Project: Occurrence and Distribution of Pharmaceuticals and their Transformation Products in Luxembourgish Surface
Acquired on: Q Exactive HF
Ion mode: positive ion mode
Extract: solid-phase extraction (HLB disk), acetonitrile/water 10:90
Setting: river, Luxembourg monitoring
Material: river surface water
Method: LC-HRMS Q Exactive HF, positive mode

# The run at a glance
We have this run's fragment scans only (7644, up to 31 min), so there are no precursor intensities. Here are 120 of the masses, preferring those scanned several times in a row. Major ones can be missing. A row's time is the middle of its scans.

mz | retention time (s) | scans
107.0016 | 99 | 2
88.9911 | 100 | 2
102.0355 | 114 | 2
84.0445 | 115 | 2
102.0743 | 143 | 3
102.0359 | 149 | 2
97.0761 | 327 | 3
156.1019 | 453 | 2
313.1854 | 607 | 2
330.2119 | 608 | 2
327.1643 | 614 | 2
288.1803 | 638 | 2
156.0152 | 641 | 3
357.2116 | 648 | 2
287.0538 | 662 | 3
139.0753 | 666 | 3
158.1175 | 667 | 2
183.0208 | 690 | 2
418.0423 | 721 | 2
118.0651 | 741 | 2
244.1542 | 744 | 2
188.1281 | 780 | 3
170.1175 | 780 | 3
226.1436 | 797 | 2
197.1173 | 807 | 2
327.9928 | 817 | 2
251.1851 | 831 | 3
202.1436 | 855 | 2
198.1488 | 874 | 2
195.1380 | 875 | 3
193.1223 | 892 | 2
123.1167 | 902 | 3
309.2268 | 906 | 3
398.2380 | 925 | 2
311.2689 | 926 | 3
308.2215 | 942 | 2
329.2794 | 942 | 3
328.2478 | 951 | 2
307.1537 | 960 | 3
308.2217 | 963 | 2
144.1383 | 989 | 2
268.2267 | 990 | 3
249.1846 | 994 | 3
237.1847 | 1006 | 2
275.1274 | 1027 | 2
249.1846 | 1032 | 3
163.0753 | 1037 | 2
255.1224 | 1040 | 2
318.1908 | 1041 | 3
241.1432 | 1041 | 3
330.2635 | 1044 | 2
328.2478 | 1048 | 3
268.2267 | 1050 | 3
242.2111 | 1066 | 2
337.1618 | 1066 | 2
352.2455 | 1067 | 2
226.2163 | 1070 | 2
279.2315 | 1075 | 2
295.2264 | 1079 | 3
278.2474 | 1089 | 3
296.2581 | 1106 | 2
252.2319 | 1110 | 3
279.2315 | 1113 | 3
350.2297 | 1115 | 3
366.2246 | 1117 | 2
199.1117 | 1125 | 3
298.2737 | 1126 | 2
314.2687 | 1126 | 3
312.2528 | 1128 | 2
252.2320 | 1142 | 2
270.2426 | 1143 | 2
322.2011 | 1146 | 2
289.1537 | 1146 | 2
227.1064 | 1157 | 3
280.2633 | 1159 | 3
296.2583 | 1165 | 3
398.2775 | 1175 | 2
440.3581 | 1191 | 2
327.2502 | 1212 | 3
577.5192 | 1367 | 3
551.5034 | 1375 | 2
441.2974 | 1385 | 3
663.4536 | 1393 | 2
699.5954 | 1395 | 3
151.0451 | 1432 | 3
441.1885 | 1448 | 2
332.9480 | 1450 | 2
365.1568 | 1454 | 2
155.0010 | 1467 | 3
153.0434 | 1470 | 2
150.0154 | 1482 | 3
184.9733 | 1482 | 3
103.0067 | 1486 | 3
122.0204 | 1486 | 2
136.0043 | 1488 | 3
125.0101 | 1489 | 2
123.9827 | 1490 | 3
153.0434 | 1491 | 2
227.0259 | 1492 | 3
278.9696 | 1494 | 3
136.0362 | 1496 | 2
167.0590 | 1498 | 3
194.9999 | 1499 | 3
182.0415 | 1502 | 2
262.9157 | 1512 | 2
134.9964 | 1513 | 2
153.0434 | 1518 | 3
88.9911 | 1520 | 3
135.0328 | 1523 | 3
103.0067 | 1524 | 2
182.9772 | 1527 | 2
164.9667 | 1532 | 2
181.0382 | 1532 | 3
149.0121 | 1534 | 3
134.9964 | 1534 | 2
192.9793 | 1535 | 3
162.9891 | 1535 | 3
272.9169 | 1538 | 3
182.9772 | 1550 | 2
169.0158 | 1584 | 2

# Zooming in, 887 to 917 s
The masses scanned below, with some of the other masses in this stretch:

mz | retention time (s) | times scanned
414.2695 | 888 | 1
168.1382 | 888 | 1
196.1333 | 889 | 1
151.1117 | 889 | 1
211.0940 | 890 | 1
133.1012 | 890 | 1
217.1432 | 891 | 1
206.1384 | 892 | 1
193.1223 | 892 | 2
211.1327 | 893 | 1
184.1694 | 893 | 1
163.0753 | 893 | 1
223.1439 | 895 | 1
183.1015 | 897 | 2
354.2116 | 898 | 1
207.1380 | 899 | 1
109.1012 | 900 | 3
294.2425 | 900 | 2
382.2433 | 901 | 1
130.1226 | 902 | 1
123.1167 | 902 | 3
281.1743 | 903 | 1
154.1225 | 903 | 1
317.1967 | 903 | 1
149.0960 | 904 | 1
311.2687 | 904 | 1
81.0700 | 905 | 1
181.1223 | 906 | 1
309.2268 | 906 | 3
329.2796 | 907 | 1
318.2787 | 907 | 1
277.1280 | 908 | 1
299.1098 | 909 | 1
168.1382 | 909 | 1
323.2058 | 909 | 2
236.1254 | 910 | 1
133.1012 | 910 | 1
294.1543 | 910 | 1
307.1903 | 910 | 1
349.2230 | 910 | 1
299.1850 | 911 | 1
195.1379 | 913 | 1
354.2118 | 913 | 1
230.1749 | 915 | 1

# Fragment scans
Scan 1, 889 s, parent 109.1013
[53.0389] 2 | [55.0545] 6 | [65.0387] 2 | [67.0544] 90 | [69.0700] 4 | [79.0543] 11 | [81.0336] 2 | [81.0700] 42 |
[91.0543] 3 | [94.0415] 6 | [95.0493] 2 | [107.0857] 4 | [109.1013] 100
Composition C8H13+; not identified further.
Fragment ions:
109.1013 C8H13+ (precursor)
81.0700 C6H9+ (loss of C2H4)
79.0543 C6H7+ (loss of C2H6)
69.0700 C5H9+ (loss of C3H4)
67.0544 C5H7+ (loss of C3H6)
55.0545 C4H7+ (loss of C4H6)

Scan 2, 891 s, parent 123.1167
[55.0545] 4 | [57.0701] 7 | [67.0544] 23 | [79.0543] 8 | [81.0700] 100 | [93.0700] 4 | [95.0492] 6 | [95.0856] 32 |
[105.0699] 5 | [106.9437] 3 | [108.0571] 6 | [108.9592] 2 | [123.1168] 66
Composition C9H15+; not identified further.
Fragment ions:
123.1168 C9H15+ (precursor)
95.0856 C7H11+ (loss of C2H4)
81.0700 C6H9+ (loss of C3H6)
79.0543 C6H7+ (loss of C3H8)
67.0544 C5H7+ (loss of C4H8)
57.0701 C4H9+ (loss of C5H6)
55.0545 C4H7+ (loss of C5H8)

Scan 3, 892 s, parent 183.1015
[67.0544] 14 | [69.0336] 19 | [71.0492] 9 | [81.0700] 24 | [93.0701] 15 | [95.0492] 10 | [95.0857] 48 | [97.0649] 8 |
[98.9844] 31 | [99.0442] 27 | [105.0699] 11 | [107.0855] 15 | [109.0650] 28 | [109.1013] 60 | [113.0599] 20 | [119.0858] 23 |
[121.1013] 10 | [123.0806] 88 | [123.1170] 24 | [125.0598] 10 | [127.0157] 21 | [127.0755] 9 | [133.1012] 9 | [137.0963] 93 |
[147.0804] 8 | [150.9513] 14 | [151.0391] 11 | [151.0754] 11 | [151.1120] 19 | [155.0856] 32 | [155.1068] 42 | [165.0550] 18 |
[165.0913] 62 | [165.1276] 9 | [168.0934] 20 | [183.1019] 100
Likely formula C10H14O3 ([M+H]+, ion C10H15O3+).
Fragment ions:
183.1019 C10H15O3+ (precursor)
165.0913 C10H13O2+ (loss of H2O)
155.1068 C9H15O2+ (loss of CO)
151.0754 C9H11O2+ (loss of CH4O)
147.0804 C10H11O+ (loss of 2 H2O)
137.0963 C9H13O+ (loss of CH2O2)
127.0755 C7H11O2+ (loss of C3H4O)
125.0598 C7H9O2+ (loss of C3H6O)
123.0806 C8H11O+ (loss of C2H4O2)
121.1013 C9H13+ (loss of CH2O3)
119.0858 C9H11+ (loss of CH2O2 + H2O)
113.0599 C6H9O2+ (loss of C4H6O)
109.1013 C8H13+ (loss of C2H2O3)
109.0650 C7H9O+ (loss of C3H6O2)
107.0855 C8H11+ (loss of C2H4O3)
105.0699 C8H9+ (loss of C2H6O3)
99.0442 C5H7O2+ (loss of C5H8O)
97.0649 C6H9O+ (loss of C4H6O2)
95.0857 C7H11+ (loss of C3H4O3)
95.0492 C6H7O+ (loss of C4H8O2)
93.0701 C7H9+ (loss of C3H6O3)
81.0700 C6H9+ (loss of C4H6O3)
71.0492 C4H7O+ (loss of C6H8O2)
69.0336 C4H5O+ (loss of C6H10O2)
67.0544 C5H7+ (loss of C5H8O3)

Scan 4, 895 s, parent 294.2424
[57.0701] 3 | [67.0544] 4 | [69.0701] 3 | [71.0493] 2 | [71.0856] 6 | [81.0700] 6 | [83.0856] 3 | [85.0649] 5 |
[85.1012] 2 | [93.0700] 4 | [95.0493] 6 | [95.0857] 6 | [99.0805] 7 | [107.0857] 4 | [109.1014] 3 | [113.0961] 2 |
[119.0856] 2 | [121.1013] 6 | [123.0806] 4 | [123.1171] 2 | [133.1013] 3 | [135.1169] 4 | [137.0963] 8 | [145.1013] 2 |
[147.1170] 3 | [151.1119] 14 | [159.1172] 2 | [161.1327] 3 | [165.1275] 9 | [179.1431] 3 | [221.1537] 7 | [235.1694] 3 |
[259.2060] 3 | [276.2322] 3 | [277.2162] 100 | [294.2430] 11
Composition C18H32NO2+; not identified further.
Fragment ions:
294.2430 C18H32NO2+ (precursor)
277.2162 C18H29O2+ (loss of NH3)
221.1537 C14H21O2+ (loss of C4H11N)
165.1275 C11H17O+ (loss of C7H15NO)
151.1119 C10H15O+ (loss of C8H17NO)
137.0963 C9H13O+ (loss of C9H19NO)
121.1013 C9H13+ (loss of C9H19NO2)
99.0805 C6H11O+ (loss of C12H21NO)
95.0857 C7H11+ (loss of C11H21NO2)
95.0493 C6H7O+ (loss of C12H25NO)
85.0649 C5H9O+
81.0700 C6H9+
71.0856 C5H11+

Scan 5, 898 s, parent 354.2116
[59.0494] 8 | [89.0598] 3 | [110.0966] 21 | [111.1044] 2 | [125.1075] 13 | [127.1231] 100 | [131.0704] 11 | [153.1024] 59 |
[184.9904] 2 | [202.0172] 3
Fragments with one fitting formula: 153.1024 C8H13N2O+, 131.0704 C6H11O3+, 127.1231 C7H15N2+, 125.1075 C7H13N2+, 110.0966 C7H12N+, 59.0494 C3H7O+. No confident formula. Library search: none.

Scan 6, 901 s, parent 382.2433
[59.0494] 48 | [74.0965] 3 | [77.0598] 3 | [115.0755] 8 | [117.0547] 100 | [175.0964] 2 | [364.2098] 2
Likely formula C17H32O8 ([M+NH4]+, ion C17H36NO8+).
Fragment ions:
117.0547 C5H9O3+
115.0755 C6H11O2+
59.0494 C3H7O+

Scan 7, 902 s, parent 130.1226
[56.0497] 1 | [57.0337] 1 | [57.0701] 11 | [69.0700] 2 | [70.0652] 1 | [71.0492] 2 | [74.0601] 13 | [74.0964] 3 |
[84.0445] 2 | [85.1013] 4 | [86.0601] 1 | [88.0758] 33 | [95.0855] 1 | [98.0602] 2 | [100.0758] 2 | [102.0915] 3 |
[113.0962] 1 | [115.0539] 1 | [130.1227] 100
Likely formula C7H15NO ([M+H]+, ion C7H16NO+). Class: Fatty Acyls.
Possible structures for C7H15NO [M+H]+ (probability):
0.40 Heptanamide, CCCCCCC(N)=O
0.60 none of these
Fragment ions:
130.1227 C7H16NO+ (precursor)
102.0915 C5H12NO+ (loss of C2H4)
100.0758 C5H10NO+ (loss of C2H6)
88.0758 C4H10NO+ (loss of C3H6)
85.1013 C6H13+ (loss of CH3NO)
74.0964 C4H12N+ (loss of C3H4O)
74.0601 C3H8NO+ (loss of C4H8)
71.0492 C4H7O+ (loss of C3H9N)
69.0700 C5H9+ (loss of C2H7NO)
57.0701 C4H9+ (loss of C3H7NO)

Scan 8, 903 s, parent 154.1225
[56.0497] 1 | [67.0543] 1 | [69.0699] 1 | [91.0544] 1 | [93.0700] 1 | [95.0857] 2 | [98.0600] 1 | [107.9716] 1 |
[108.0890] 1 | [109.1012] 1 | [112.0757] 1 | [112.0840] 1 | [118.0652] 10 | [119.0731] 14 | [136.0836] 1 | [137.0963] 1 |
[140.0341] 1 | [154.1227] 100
Composition C9H16NO+; not identified further.

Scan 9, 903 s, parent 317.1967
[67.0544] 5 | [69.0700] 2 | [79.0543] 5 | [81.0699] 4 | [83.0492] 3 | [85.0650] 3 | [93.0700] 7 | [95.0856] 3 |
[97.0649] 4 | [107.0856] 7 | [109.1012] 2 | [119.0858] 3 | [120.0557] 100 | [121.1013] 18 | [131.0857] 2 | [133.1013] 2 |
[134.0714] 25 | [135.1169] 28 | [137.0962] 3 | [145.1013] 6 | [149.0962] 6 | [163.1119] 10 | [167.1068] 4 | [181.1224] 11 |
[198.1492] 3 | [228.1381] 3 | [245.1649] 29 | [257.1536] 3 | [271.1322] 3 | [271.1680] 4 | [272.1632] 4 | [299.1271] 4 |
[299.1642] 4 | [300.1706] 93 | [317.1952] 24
Losses from the precursor: NH3 to 300.1706. Formula candidates: C17H25N4O2+, score 0.85. Top candidate: [M+H]+ of C17H24N4O2. Assuming C17H25N4O2+: assigned product ions: 300.1706 C17H22N3O2+, 245.1649 C15H21N2O+, 181.1224 C11H17O2+, 163.1119 C11H15O+, 149.0962 C10H13O+, 145.1013 C11H13+, 135.1169 C10H15+, 134.0714 C7H8N3+, 121.1013 C9H13+, 120.0557 C6H6N3+, 107.0856 C8H11+, 97.0649 C6H9O+, 93.0700 C7H9+, 79.0543 C6H7+, 67.0544 C5H7+. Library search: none.

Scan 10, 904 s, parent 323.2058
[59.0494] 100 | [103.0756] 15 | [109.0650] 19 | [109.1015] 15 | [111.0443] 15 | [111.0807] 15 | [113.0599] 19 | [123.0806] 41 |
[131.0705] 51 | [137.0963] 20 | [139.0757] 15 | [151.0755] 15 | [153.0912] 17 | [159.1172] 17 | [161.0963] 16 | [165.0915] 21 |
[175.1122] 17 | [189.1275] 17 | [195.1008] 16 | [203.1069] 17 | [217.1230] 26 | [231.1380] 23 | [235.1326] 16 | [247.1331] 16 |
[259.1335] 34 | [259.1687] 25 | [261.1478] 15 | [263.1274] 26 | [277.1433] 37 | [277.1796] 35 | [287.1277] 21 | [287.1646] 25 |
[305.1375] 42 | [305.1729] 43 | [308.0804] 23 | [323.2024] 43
Likely formula C15H30O7 ([M+H]+, ion C15H31O7+). Class: Organooxygen compounds. A better scan would help confirm this.
Possible structures for C15H30O7 [M+H]+ (probability):
0.13 CC(O)COC(C)COC(C)COC(C)COC(C)C(=O)O (in silico)
0.03 CC(O)COC(C)COC(C)COC(C)COCCC(=O)O
0.84 none of these
Fragment ions:
235.1326 C14H19O3+
189.1275 C13H17O+
175.1122 C12H15O+
165.0915 C10H13O2+
161.0963 C11H13O+
159.1172 C12H15+
153.0912 C9H13O2+
151.0755 C9H11O2+
139.0757 C8H11O2+
137.0963 C9H13O+
131.0705 C6H11O3+ (loss of C9H20O4)
123.0806 C8H11O+
113.0599 C6H9O2+
111.0807 C7H11O+
111.0443 C6H7O2+
109.1015 C8H13+
109.0650 C7H9O+
103.0756 C5H11O2+
59.0494 C3H7O+

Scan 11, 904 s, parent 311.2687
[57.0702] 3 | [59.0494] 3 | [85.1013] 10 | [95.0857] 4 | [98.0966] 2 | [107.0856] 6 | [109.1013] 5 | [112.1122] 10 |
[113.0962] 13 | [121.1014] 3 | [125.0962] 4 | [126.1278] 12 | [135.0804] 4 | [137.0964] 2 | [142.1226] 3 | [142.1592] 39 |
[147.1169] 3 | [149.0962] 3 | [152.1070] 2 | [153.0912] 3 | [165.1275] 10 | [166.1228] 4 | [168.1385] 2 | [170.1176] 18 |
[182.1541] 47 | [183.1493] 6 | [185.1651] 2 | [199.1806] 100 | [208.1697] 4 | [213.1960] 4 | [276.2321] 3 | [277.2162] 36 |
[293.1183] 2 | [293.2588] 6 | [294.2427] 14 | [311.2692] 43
Best ion formula, uncertain: C18H35N2O2+.
Fragment ions:
311.2692 C18H35N2O2+ (precursor)
294.2427 C18H32NO2+ (loss of NH3)
293.2588 C18H33N2O+ (loss of H2O)
199.1806 C11H23N2O+ (loss of C7H12O)
183.1493 C10H19N2O+ (loss of C8H16O)
182.1541 C11H20NO+ (loss of C7H15NO)
170.1176 C9H16NO2+ (loss of C9H19N)
165.1275 C11H17O+ (loss of C7H18N2O)
142.1592 C9H20N+ (loss of C9H15NO2)
135.0804 C9H11O+
126.1278 C8H16N+ (loss of C10H19NO2)
113.0962 C7H13O+ (loss of C11H22N2O)
112.1122 C7H14N+ (loss of C11H21NO2)
109.1013 C8H13+
107.0856 C8H11+
85.1013 C6H13+

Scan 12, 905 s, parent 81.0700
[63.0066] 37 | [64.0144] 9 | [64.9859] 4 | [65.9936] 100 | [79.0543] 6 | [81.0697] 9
Composition C6H9+; not identified further. Possibly formed in the source.

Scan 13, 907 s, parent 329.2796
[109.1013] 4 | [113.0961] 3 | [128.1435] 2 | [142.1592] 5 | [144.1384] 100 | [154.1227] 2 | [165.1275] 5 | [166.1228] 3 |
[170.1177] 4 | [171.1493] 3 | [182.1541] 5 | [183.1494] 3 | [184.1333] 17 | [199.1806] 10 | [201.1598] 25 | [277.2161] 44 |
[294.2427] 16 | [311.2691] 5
Best ion formula, uncertain: C18H37N2O3+. This ion alone may not settle the call.
Fragment ions:
311.2691 C18H35N2O2+ (loss of H2O)
294.2427 C18H32NO2+ (loss of H2O + NH3)
201.1598 C10H21N2O2+ (loss of C8H16O)
199.1806 C11H23N2O+ (loss of C7H14O2)
184.1333 C10H18NO2+ (loss of C8H19NO)
182.1541 C11H20NO+ (loss of C7H17NO2)
165.1275 C11H17O+
144.1384 C8H18NO+ (loss of C10H19NO2)
142.1592 C9H20N+ (loss of C9H17NO3)

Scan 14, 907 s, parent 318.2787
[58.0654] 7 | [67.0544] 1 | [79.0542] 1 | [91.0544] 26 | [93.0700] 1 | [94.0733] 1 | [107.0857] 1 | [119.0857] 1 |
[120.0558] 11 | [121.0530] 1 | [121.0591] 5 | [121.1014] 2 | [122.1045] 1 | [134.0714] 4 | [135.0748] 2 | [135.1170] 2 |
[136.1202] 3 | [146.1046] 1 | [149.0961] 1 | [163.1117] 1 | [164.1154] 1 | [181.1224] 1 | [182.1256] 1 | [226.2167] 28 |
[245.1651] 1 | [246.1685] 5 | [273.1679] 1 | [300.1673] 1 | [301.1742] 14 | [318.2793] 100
Composition C21H36NO+; not identified further.
Fragment ions:
318.2793 C21H36NO+ (precursor)
226.2167 C14H28NO+ (loss of C7H8)
135.1170 C10H15+ (loss of C11H21NO)
121.1014 C9H13+ (loss of C12H23NO)
91.0544 C7H7+
58.0654 C3H8N+

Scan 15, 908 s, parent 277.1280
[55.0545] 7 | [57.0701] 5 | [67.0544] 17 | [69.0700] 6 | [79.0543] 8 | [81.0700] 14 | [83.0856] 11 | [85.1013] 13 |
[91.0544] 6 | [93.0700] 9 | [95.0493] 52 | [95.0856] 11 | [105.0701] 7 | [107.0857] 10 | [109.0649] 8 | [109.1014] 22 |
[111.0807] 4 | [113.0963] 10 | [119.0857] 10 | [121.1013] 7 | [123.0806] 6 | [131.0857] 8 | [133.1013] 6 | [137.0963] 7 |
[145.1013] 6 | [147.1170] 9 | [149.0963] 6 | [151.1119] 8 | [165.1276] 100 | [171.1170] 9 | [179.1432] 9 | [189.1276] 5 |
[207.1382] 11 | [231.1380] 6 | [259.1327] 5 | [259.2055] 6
Likely Triethyl citrate, CCOC(=O)CC(O)(CC(=O)OCC)C(=O)OCC (C12H20O7, [M+H]+). A better scan would help confirm this.
Possible structures for C12H20O7 [M+H]+ (probability):
0.73 Triethyl citrate, CCOC(=O)CC(O)(CC(=O)OCC)C(=O)OCC
0.27 none of these
Fragment ions:
165.1276 C11H17O+ (loss of CH4O6)
151.1119 C10H15O+ (loss of C2H6O6)
149.0963 C10H13O+
147.1170 C11H15+
145.1013 C11H13+
137.0963 C9H13O+ (loss of C3H8O6)
133.1013 C10H13+
131.0857 C10H11+
123.0806 C8H11O+ (loss of C4H10O6)
121.1013 C9H13+ (loss of C3H8O7)
119.0857 C9H11+
113.0963 C7H13O+ (loss of C5H8O6)
111.0807 C7H11O+ (loss of C5H10O6)
109.1014 C8H13+ (loss of C4H8O7)
109.0649 C7H9O+ (loss of C5H12O6)
107.0857 C8H11+ (loss of C4H10O7)
105.0701 C8H9+
95.0856 C7H11+ (loss of C5H10O7)
95.0493 C6H7O+ (loss of C6H14O6)
93.0700 C7H9+ (loss of C5H12O7)
91.0544 C7H7+
85.1013 C6H13+ (loss of C6H8O7)
83.0856 C6H11+ (loss of C6H10O7)
81.0700 C6H9+ (loss of C6H12O7)
79.0543 C6H7+ (loss of C6H14O7)
69.0700 C5H9+
67.0544 C5H7+
57.0701 C4H9+
55.0545 C4H7+

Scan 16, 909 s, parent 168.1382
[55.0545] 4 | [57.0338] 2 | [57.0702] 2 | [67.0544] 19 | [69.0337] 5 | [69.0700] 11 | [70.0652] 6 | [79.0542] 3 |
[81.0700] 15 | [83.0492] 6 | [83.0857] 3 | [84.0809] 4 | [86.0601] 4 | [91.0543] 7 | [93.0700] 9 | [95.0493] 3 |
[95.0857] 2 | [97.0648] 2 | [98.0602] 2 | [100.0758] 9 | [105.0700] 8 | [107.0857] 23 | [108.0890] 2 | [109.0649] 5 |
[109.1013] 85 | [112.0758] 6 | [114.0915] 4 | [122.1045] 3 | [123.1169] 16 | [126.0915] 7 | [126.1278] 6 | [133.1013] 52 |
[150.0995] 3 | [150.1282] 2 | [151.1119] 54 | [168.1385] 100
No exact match. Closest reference: 3-hydroxy-4-decenoic acid, CCCCCC=CC(O)CC(=O)O ([M+H-H2O]+ 169.1223), shifted by -0.9840 (+HN -O). That gives C10H18NO+. Most simply O replaced by NH (such as acid to amide), position undetermined.
Fragment ions:
168.1385 C10H18NO+ (precursor)
151.1119 C10H15O+ (loss of NH3)
150.1282 C10H16N+ (loss of H2O)
133.1013 C10H13+ (loss of H2O + NH3)
126.0915 C7H12NO+ (loss of C3H6)
123.1169 C9H15+ (loss of CH3NO)
112.0758 C6H10NO+ (loss of C4H8)
109.1013 C8H13+ (loss of C2H5NO)
109.0649 C7H9O+ (loss of C3H9N)
107.0857 C8H11+ (loss of C2H7NO)
105.0700 C8H9+
100.0758 C5H10NO+ (loss of C5H8)
98.0602 C5H8NO+ (loss of C5H10)
97.0648 C6H9O+ (loss of C4H9N)
95.0857 C7H11+ (loss of C3H7NO)
95.0493 C6H7O+ (loss of C4H11N)
93.0700 C7H9+ (loss of C3H9NO)
91.0543 C7H7+
84.0809 C5H10N+ (loss of C5H8O)
83.0857 C6H11+ (loss of C4H7NO)
83.0492 C5H7O+ (loss of C5H11N)
81.0700 C6H9+ (loss of C4H9NO)
79.0542 C6H7+ (loss of C4H11NO)
70.0652 C4H8N+ (loss of C6H10O)
69.0700 C5H9+ (loss of C5H9NO)
69.0337 C4H5O+ (loss of C6H13N)
67.0544 C5H7+ (loss of C5H11NO)
57.0702 C4H9+ (loss of C6H9NO)
57.0338 C3H5O+ (loss of C7H13N)
55.0545 C4H7+ (loss of C6H11NO)

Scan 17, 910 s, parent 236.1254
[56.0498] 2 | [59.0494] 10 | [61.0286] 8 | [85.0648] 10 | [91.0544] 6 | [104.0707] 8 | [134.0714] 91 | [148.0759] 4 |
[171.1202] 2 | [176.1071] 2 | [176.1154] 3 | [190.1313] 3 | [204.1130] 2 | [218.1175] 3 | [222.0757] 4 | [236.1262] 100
Composition C11H19NNaO3+; not identified further. This ion alone may not settle the call.

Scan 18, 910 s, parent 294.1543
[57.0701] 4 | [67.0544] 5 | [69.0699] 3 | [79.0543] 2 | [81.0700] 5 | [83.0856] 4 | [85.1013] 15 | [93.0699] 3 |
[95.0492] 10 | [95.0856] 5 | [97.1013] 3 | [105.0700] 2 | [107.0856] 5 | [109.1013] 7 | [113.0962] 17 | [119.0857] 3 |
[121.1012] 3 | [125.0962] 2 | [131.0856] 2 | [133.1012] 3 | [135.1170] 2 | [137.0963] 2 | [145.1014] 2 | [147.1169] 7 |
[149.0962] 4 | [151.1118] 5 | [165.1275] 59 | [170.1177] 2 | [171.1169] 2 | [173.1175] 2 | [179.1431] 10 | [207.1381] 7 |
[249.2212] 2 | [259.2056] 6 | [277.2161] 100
Comes out with scan 15, and the two masses fit one molecule, C12H20O7, as [M+H]+ there and [M+NH4]+ here. That would make the ion C12H24NO7+.
Fragment ions:
165.1275 C11H17O+
151.1118 C10H15O+
147.1169 C11H15+
113.0962 C7H13O+ (loss of C5H11NO6)
109.1013 C8H13+ (loss of C4H11NO7)
107.0856 C8H11+
95.0856 C7H11+ (loss of C5H13NO7)
95.0492 C6H7O+
85.1013 C6H13+
83.0856 C6H11+
81.0700 C6H9+
67.0544 C5H7+

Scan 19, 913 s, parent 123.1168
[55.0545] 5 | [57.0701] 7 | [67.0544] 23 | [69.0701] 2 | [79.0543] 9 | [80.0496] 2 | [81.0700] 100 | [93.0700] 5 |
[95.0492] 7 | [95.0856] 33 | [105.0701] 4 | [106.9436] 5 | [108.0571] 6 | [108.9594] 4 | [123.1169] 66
Composition C9H15+; not identified further.
Fragment ions:
123.1169 C9H15+ (precursor)
95.0856 C7H11+ (loss of C2H4)
93.0700 C7H9+ (loss of C2H6)
81.0700 C6H9+ (loss of C3H6)
79.0543 C6H7+ (loss of C3H8)
67.0544 C5H7+ (loss of C4H8)
57.0701 C4H9+ (loss of C5H6)
55.0545 C4H7+ (loss of C5H8)

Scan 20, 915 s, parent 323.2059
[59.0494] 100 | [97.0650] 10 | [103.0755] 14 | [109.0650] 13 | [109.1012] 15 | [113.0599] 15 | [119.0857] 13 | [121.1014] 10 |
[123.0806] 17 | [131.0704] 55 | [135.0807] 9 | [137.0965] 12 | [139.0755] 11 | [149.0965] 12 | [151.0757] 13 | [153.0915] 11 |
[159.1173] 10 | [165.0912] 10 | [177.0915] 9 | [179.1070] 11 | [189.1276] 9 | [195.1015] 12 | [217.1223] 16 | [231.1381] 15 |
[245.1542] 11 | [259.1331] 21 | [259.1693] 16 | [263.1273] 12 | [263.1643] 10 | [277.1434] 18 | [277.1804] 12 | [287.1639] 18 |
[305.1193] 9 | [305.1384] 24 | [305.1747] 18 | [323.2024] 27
Likely formula C15H30O7 ([M+H]+, ion C15H31O7+). Class: Organooxygen compounds. A better scan would help confirm this.
Possible structures for C15H30O7 [M+H]+ (probability):
0.13 CC(O)COC(C)COC(C)COC(C)COC(C)C(=O)O (in silico)
0.03 CC(O)COC(C)COC(C)COC(C)COCCC(=O)O
0.84 none of these
Fragment ions:
189.1276 C13H17O+
177.0915 C11H13O2+
165.0912 C10H13O2+
159.1173 C12H15+
153.0915 C9H13O2+
151.0757 C9H11O2+
149.0965 C10H13O+
139.0755 C8H11O2+
137.0965 C9H13O+
135.0807 C9H11O+
131.0704 C6H11O3+ (loss of C9H20O4)
123.0806 C8H11O+
121.1014 C9H13+
119.0857 C9H11+
113.0599 C6H9O2+
109.1012 C8H13+
109.0650 C7H9O+
103.0755 C5H11O2+
97.0650 C6H9O+
59.0494 C3H7O+

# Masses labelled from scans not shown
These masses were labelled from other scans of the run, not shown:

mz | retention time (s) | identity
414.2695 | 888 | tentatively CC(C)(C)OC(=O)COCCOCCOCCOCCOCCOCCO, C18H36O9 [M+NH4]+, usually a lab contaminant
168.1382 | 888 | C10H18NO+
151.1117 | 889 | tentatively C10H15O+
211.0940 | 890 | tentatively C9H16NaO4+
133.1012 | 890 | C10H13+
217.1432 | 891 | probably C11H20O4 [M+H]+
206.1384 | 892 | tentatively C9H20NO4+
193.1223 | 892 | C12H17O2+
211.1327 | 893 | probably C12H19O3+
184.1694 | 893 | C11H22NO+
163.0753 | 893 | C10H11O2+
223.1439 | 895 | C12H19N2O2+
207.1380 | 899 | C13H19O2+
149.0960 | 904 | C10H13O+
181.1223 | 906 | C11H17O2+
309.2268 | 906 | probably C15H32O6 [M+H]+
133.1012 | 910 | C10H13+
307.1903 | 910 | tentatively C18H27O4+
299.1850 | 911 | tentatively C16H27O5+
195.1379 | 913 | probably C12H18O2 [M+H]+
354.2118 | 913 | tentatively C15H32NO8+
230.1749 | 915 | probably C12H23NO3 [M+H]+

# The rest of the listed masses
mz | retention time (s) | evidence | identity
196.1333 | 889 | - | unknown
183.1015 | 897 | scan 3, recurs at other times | probably C10H14O3 [M+H]+ (perhaps background, or a peak's tail)
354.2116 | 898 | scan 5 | unknown
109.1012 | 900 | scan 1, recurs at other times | C8H13+ (perhaps background, or a peak's tail)
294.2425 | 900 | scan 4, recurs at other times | C18H32NO2+ (perhaps background, or a peak's tail)
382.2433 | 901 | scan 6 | probably C17H32O8 [M+NH4]+
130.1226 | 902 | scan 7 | probably C7H15NO [M+H]+
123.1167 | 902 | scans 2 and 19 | C9H15+
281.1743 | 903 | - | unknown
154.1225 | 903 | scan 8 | probably C9H16NO+
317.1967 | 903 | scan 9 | unknown
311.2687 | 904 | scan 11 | tentatively C18H35N2O2+
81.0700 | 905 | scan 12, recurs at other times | probably C6H9+ (perhaps background, or a peak's tail)
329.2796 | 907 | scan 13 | tentatively C18H37N2O3+
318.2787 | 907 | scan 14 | C21H36NO+
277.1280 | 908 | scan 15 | likely Triethyl citrate, C12H20O7 [M+H]+, usually a lab contaminant
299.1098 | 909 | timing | probably [M+Na]+ of the molecule that gives 277.1280 (likely Triethyl citrate), usually a lab contaminant
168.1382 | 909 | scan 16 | C10H18NO+
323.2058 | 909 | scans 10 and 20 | probably C15H30O7 [M+H]+
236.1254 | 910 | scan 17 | probably C11H19NNaO3+
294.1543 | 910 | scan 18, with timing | probably [M+NH4]+ of the molecule that gives 277.1280 (likely Triethyl citrate), usually a lab contaminant
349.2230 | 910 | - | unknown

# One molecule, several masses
- At 908 s, 3 masses probably come from one molecule, likely Triethyl citrate (C12H20O7), usually a lab contaminant: 277.1280 [M+H]+, 299.1098 [M+Na]+ and 294.1543 [M+NH4]+.